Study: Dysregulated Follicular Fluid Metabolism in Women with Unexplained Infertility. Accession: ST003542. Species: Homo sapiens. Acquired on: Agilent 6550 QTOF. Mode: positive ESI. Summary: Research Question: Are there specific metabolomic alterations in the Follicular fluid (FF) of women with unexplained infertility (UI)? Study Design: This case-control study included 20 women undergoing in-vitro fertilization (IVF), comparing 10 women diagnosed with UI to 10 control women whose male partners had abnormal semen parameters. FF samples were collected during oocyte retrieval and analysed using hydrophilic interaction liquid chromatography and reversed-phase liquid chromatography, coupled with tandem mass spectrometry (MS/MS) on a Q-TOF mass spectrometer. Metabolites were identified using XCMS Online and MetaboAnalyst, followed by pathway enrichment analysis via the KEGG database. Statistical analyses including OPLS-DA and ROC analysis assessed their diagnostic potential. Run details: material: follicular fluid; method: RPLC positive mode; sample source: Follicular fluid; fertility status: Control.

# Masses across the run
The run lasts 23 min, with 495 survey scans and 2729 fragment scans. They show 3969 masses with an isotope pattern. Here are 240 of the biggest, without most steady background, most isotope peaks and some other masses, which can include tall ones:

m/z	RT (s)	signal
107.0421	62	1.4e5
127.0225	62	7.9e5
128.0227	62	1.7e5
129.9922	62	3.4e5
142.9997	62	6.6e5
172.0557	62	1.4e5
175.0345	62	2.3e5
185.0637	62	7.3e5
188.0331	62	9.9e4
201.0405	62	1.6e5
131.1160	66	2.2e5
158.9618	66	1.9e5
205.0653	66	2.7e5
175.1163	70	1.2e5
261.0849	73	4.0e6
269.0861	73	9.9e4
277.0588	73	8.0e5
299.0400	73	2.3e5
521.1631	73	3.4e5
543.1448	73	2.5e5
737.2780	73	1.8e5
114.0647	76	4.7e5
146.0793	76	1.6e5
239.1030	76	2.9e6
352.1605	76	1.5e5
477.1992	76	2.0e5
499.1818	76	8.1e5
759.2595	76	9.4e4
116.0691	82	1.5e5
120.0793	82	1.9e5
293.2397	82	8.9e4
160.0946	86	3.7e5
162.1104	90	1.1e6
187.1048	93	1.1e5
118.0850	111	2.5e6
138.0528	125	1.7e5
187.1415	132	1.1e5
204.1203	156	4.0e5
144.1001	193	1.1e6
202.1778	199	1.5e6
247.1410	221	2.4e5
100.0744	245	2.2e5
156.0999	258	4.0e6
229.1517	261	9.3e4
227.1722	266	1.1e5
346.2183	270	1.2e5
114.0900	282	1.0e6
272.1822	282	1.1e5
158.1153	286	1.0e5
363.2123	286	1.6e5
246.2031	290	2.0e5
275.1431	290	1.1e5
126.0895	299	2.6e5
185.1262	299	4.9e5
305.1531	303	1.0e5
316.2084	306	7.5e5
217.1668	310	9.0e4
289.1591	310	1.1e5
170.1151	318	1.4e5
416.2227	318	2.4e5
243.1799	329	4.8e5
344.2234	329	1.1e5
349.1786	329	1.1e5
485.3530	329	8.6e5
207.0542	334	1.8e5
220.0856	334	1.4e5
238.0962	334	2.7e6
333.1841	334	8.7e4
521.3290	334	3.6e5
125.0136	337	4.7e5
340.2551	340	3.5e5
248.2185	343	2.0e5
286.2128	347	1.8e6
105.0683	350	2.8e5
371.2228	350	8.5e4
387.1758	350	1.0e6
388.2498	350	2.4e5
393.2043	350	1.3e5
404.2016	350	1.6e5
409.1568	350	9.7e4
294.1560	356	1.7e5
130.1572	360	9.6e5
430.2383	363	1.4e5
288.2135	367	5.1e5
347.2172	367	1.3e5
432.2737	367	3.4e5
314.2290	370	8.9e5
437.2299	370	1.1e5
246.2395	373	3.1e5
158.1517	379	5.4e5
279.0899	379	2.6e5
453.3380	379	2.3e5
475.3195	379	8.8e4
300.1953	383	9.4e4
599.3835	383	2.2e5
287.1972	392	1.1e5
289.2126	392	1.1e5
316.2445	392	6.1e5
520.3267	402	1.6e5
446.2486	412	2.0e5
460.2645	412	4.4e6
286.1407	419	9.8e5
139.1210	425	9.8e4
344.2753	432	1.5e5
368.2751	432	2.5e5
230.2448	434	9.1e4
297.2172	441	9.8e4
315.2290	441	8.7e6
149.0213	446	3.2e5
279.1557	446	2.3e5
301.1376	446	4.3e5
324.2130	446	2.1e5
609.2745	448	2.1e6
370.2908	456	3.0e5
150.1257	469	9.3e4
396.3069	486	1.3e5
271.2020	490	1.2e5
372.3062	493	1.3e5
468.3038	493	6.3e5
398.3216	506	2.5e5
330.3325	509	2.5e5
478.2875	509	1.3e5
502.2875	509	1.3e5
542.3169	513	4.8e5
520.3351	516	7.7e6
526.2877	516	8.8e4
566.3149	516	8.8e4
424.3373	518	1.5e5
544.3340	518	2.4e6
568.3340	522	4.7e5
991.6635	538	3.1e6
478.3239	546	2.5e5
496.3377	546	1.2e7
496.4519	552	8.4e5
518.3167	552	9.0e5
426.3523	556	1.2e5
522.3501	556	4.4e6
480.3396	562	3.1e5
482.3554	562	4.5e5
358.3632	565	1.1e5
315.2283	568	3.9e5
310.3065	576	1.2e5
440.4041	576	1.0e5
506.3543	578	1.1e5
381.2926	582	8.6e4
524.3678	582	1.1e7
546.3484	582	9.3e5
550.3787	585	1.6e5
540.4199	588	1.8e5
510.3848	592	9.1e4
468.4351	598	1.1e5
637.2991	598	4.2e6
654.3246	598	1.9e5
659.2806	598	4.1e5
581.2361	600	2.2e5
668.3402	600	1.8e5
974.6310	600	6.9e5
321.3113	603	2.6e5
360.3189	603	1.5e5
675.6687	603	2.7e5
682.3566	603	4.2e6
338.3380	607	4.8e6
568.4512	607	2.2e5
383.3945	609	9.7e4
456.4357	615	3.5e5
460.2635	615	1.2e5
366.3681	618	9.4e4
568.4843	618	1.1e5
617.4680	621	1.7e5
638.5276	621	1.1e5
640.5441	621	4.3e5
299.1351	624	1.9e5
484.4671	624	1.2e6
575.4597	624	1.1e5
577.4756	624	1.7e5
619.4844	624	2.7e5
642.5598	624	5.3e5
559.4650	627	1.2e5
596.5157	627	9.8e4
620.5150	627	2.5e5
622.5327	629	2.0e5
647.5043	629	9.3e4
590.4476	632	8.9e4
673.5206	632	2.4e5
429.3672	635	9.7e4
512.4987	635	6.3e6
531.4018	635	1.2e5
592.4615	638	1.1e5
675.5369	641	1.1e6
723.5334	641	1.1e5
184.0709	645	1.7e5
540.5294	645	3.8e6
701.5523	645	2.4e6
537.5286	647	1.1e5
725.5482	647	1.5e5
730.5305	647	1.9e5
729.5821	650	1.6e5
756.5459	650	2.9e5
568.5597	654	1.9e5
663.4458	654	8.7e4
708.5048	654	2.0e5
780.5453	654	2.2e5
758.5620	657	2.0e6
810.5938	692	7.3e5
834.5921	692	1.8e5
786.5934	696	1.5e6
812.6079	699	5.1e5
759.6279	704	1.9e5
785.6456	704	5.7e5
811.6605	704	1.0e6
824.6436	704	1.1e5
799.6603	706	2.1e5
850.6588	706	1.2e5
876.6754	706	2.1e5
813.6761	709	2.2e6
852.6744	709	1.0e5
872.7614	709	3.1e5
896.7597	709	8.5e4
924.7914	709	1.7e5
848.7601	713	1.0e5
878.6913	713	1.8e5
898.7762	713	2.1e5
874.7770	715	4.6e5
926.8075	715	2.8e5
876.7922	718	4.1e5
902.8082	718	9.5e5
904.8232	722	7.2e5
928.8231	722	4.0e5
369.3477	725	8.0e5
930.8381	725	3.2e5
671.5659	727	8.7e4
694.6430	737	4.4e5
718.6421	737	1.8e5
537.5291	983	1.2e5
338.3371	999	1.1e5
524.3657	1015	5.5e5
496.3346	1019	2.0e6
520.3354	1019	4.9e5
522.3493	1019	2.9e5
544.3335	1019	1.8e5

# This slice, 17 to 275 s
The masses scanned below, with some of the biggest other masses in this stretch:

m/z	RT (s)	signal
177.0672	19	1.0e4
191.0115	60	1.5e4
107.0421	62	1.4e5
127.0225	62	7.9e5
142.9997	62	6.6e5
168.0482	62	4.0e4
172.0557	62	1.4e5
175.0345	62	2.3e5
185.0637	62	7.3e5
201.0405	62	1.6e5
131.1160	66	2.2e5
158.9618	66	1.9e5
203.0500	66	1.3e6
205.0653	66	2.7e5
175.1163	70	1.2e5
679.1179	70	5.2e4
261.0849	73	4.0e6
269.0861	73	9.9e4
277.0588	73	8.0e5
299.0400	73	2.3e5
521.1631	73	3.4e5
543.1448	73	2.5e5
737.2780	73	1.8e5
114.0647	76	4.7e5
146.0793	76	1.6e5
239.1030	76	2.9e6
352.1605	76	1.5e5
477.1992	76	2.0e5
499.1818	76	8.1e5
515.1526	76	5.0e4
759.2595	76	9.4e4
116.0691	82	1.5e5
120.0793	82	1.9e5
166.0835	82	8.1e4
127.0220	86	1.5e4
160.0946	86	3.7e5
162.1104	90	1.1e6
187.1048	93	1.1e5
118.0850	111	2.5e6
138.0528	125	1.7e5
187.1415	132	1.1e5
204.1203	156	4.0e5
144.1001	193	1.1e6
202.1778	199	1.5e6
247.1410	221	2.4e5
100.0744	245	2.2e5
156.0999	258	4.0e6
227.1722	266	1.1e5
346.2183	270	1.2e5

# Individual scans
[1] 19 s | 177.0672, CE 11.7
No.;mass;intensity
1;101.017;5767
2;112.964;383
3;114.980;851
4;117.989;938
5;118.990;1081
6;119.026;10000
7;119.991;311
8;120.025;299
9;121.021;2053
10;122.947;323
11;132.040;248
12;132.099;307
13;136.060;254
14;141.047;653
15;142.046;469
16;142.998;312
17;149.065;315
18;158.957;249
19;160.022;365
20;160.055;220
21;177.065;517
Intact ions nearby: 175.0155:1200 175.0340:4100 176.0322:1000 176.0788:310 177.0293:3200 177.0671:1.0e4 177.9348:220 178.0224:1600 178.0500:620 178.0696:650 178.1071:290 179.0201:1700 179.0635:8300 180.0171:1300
Formula candidates: C6H13N2O2S+ 0.31.

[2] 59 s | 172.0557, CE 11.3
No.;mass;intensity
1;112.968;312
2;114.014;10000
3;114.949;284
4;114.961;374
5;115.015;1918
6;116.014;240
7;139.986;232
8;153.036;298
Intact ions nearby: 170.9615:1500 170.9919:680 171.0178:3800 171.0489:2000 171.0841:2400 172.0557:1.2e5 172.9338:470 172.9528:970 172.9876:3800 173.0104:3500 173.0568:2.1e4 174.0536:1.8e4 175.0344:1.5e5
Reads as magnesium adduct ion (MgC5H9N4Na+). Estimated probability 0.55.

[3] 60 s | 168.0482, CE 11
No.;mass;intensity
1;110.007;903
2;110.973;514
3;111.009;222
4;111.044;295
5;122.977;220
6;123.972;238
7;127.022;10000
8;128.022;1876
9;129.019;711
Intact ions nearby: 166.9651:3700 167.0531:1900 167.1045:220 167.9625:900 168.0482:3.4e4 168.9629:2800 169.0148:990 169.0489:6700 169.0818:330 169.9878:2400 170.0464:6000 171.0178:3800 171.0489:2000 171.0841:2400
Reads as magnesium adduct ion (MgC4H8N4O2+). Estimated probability 0.51.

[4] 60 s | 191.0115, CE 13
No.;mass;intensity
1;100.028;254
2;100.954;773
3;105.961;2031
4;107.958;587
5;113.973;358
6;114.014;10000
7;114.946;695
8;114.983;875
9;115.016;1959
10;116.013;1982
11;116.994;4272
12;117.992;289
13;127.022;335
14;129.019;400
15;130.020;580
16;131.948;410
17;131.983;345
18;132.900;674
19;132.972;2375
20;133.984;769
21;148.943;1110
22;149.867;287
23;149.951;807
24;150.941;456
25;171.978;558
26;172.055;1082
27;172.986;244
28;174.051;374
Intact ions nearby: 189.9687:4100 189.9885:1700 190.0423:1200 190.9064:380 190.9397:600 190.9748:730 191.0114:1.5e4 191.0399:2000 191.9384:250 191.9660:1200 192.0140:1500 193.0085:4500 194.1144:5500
Reads as inorganic or metal-containing ion. This scan alone may not settle the call. Estimated probability 0.78.

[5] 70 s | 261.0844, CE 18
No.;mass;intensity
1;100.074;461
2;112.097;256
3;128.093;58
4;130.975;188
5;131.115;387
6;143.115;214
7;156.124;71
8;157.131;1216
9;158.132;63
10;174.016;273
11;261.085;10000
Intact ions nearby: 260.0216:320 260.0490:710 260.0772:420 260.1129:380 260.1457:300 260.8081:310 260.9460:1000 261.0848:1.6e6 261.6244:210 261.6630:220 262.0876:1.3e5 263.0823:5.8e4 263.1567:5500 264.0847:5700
Best ion formula, uncertain: C8H18N2NaO4S+. Another ion of the same compound would help confirm this.

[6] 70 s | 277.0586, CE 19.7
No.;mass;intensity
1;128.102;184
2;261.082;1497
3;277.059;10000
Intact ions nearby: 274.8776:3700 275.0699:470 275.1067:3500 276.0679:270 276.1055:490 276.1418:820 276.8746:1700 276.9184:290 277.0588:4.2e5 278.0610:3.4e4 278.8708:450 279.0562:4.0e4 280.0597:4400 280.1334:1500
Elutes with scan 5, and the two masses fit one molecule, C8H18N2O4S, as [M+Na]+ there and [M+K]+ here. So this ion is probably C8H18KN2O4S+.

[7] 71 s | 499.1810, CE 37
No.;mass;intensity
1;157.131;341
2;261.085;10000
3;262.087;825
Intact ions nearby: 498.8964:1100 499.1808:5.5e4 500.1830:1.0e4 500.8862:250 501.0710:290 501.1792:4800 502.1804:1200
Comes out with scan 5, and together they fit one molecule, C8H18N2O4S, as [M+Na]+ there and [2M+Na]+ here. The ion is then C16H36N4NaO8S2+.

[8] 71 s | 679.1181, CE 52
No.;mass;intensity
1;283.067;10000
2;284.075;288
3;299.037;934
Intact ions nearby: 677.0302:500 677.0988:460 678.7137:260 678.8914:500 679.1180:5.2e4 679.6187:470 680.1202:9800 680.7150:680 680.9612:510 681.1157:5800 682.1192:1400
Formula candidates: C21H32N2O21P+ 0.13.

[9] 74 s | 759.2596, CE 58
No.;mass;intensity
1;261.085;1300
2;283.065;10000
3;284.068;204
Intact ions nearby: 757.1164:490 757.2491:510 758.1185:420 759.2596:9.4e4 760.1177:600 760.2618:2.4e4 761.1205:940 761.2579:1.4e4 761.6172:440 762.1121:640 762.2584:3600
No annotation.

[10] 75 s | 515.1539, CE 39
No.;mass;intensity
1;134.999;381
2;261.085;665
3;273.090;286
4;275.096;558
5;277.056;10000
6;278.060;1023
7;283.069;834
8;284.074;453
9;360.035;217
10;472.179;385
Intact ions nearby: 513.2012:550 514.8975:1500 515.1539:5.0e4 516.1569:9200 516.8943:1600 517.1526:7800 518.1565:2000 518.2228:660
Elutes with scan 5, and together they fit one molecule, C8H18N2O4S, as [M+Na]+ there and [2M+K]+ here. So this ion is probably C16H36KN4O8S2+.
Peak assignments:
  284.074: C13H18NO2S2+

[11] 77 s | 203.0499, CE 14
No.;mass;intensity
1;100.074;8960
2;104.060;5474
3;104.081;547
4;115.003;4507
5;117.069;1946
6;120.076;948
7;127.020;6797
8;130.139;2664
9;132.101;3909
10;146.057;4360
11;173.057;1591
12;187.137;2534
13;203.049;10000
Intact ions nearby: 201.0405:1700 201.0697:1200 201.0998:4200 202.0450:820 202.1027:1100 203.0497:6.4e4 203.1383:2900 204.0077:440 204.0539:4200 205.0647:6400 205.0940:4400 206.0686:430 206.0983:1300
Small ions: 117.069 C9H9+.

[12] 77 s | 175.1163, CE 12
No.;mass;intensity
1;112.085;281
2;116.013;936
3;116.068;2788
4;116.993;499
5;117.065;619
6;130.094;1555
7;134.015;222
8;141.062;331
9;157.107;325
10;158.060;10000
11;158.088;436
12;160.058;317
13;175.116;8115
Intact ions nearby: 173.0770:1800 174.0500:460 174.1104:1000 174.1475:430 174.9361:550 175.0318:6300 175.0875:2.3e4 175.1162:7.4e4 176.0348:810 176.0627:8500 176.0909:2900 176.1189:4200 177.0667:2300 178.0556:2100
Neutral losses: CH3NO to 130.094. Small ions: 117.065 C4H9N2O2+.

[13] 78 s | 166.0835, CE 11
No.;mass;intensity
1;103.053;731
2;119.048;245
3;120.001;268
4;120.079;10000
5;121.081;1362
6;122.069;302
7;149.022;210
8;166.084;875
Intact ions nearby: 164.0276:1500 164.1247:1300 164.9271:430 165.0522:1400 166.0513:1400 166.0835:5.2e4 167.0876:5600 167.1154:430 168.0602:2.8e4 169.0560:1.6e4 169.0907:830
The ion is C9H12NO2+. Estimated probability 0.92.
Peak assignments:
  103.053: C8H7+ (CH5NO2 lost)
  120.079: C8H10N+ (CH2O2 lost)
  166.084: precursor

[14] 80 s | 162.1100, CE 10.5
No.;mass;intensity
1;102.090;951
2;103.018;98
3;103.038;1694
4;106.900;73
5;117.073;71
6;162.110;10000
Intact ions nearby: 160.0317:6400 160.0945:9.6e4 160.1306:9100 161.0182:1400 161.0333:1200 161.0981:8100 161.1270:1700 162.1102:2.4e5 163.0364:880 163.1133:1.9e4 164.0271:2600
Neutral losses: C3H9N to 103.038, C2H4O2 to 102.090. Small ions: 103.038 C4H7O3+.

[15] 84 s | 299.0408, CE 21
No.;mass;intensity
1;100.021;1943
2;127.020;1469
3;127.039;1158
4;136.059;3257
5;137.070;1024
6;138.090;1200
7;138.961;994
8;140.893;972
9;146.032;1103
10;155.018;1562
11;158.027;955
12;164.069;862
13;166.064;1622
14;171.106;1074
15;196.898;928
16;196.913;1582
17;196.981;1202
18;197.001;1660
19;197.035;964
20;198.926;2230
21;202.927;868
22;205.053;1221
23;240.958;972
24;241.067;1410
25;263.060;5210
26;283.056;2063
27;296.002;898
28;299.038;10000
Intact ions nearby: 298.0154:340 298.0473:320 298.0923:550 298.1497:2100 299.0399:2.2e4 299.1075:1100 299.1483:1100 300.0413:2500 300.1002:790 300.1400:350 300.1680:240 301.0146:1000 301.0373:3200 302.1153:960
Small ions: 137.070 C7H9N2O+.

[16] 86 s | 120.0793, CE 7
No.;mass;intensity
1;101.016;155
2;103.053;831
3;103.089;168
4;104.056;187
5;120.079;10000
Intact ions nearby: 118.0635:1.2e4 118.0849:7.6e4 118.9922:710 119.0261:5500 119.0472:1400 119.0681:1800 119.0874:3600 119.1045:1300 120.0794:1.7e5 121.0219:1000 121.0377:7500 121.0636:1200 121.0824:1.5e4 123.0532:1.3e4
Best ion formula, uncertain: C8H10N+. Estimated probability 0.66.
Peak assignments:
  103.053: C8H7+ (NH3 lost)
  120.079: precursor

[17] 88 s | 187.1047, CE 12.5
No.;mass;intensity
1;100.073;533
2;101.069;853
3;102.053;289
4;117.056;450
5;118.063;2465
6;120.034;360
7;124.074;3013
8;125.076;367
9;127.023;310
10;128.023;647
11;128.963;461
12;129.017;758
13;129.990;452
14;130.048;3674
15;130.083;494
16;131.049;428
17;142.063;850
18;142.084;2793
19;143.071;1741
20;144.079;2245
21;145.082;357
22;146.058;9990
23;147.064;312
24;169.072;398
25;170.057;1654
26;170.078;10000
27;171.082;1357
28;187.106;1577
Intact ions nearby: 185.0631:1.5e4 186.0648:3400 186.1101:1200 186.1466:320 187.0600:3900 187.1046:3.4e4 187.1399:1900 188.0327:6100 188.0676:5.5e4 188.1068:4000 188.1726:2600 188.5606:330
Neutral losses: NH3 to 170.078, CH3NO to 142.084.

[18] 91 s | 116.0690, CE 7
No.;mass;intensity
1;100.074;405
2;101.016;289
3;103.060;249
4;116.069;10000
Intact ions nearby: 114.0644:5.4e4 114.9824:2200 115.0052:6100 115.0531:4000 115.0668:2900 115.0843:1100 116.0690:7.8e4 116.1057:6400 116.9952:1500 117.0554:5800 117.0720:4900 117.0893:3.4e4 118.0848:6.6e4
The ion is C5H10NO2+. Possibly formed in the source.

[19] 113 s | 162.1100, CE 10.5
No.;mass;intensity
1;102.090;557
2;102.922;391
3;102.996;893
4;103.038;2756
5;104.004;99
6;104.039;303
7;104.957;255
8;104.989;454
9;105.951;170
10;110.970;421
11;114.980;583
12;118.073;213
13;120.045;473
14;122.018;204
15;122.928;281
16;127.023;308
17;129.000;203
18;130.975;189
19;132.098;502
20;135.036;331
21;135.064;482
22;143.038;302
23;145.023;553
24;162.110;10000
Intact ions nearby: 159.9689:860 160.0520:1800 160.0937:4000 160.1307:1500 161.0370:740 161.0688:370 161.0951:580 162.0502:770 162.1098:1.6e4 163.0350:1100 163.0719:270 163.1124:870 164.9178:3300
Neutral losses: C3H9N to 103.038, C2H4O2 to 102.090. Small ions: 103.038 C4H7O3+.

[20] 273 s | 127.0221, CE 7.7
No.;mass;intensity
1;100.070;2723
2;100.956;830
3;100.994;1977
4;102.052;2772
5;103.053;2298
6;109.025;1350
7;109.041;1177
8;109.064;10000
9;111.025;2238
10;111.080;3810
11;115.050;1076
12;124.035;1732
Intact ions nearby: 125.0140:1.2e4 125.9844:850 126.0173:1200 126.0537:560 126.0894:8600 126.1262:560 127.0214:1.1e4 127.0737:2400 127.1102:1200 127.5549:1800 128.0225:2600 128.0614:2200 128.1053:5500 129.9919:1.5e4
No confident match or formula.

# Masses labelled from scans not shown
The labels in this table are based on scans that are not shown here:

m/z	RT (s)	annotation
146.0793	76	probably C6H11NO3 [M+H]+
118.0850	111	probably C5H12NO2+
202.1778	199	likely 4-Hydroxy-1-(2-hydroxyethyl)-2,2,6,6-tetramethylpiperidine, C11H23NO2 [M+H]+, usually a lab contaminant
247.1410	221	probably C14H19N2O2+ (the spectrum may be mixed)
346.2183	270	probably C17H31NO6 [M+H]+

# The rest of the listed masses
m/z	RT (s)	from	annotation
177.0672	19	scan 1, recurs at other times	unlabelled (perhaps background, or a peak's tail)
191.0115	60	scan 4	probably an inorganic or metal-containing ion
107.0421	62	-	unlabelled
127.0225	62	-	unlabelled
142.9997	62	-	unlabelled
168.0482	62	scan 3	probably a magnesium adduct ion
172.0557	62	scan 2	probably a magnesium adduct ion
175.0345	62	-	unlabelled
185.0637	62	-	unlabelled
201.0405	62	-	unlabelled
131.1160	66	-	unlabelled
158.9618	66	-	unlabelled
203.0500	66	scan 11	unlabelled
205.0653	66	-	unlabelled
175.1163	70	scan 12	unlabelled
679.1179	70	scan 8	unlabelled
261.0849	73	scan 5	tentatively C8H18N2NaO4S+, which with 239.1030, 277.0588, 477.1992, 499.1818 and 515.1526 fits [M+Na]+ of C8H18N2O4S
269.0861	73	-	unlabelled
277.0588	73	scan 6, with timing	probably [M+K]+ of the molecule that gives 261.0849 (tentatively C8H18N2O4S)
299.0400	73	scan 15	unlabelled
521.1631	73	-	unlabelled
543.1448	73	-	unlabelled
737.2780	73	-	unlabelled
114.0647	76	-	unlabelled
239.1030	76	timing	probably [M+H]+ of the molecule that gives 261.0849 (tentatively C8H18N2O4S)
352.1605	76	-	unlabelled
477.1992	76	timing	probably [2M+H]+ of the molecule that gives 261.0849 (tentatively C8H18N2O4S)
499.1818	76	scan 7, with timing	probably [2M+Na]+ of the molecule that gives 261.0849 (tentatively C8H18N2O4S)
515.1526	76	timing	probably [2M+K]+ of the molecule that gives 261.0849 (tentatively C8H18N2O4S)
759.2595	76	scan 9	unlabelled
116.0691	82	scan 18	probably C5H10NO2+
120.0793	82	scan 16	tentatively C8H10N+
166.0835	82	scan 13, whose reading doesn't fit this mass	unlabelled
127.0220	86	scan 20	unlabelled
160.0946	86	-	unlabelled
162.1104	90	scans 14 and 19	unlabelled
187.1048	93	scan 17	unlabelled
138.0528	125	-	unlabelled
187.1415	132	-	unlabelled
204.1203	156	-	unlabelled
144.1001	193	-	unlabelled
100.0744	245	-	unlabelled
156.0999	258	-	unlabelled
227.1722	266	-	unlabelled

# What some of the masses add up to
- At 73 s, 6 masses probably come from one molecule, C8H18N2O4S: 261.0849 [M+Na]+, 239.1030 [M+H]+, 277.0588 [M+K]+, 477.1992 [2M+H]+, 499.1818 [2M+Na]+ and 515.1526 [2M+K]+.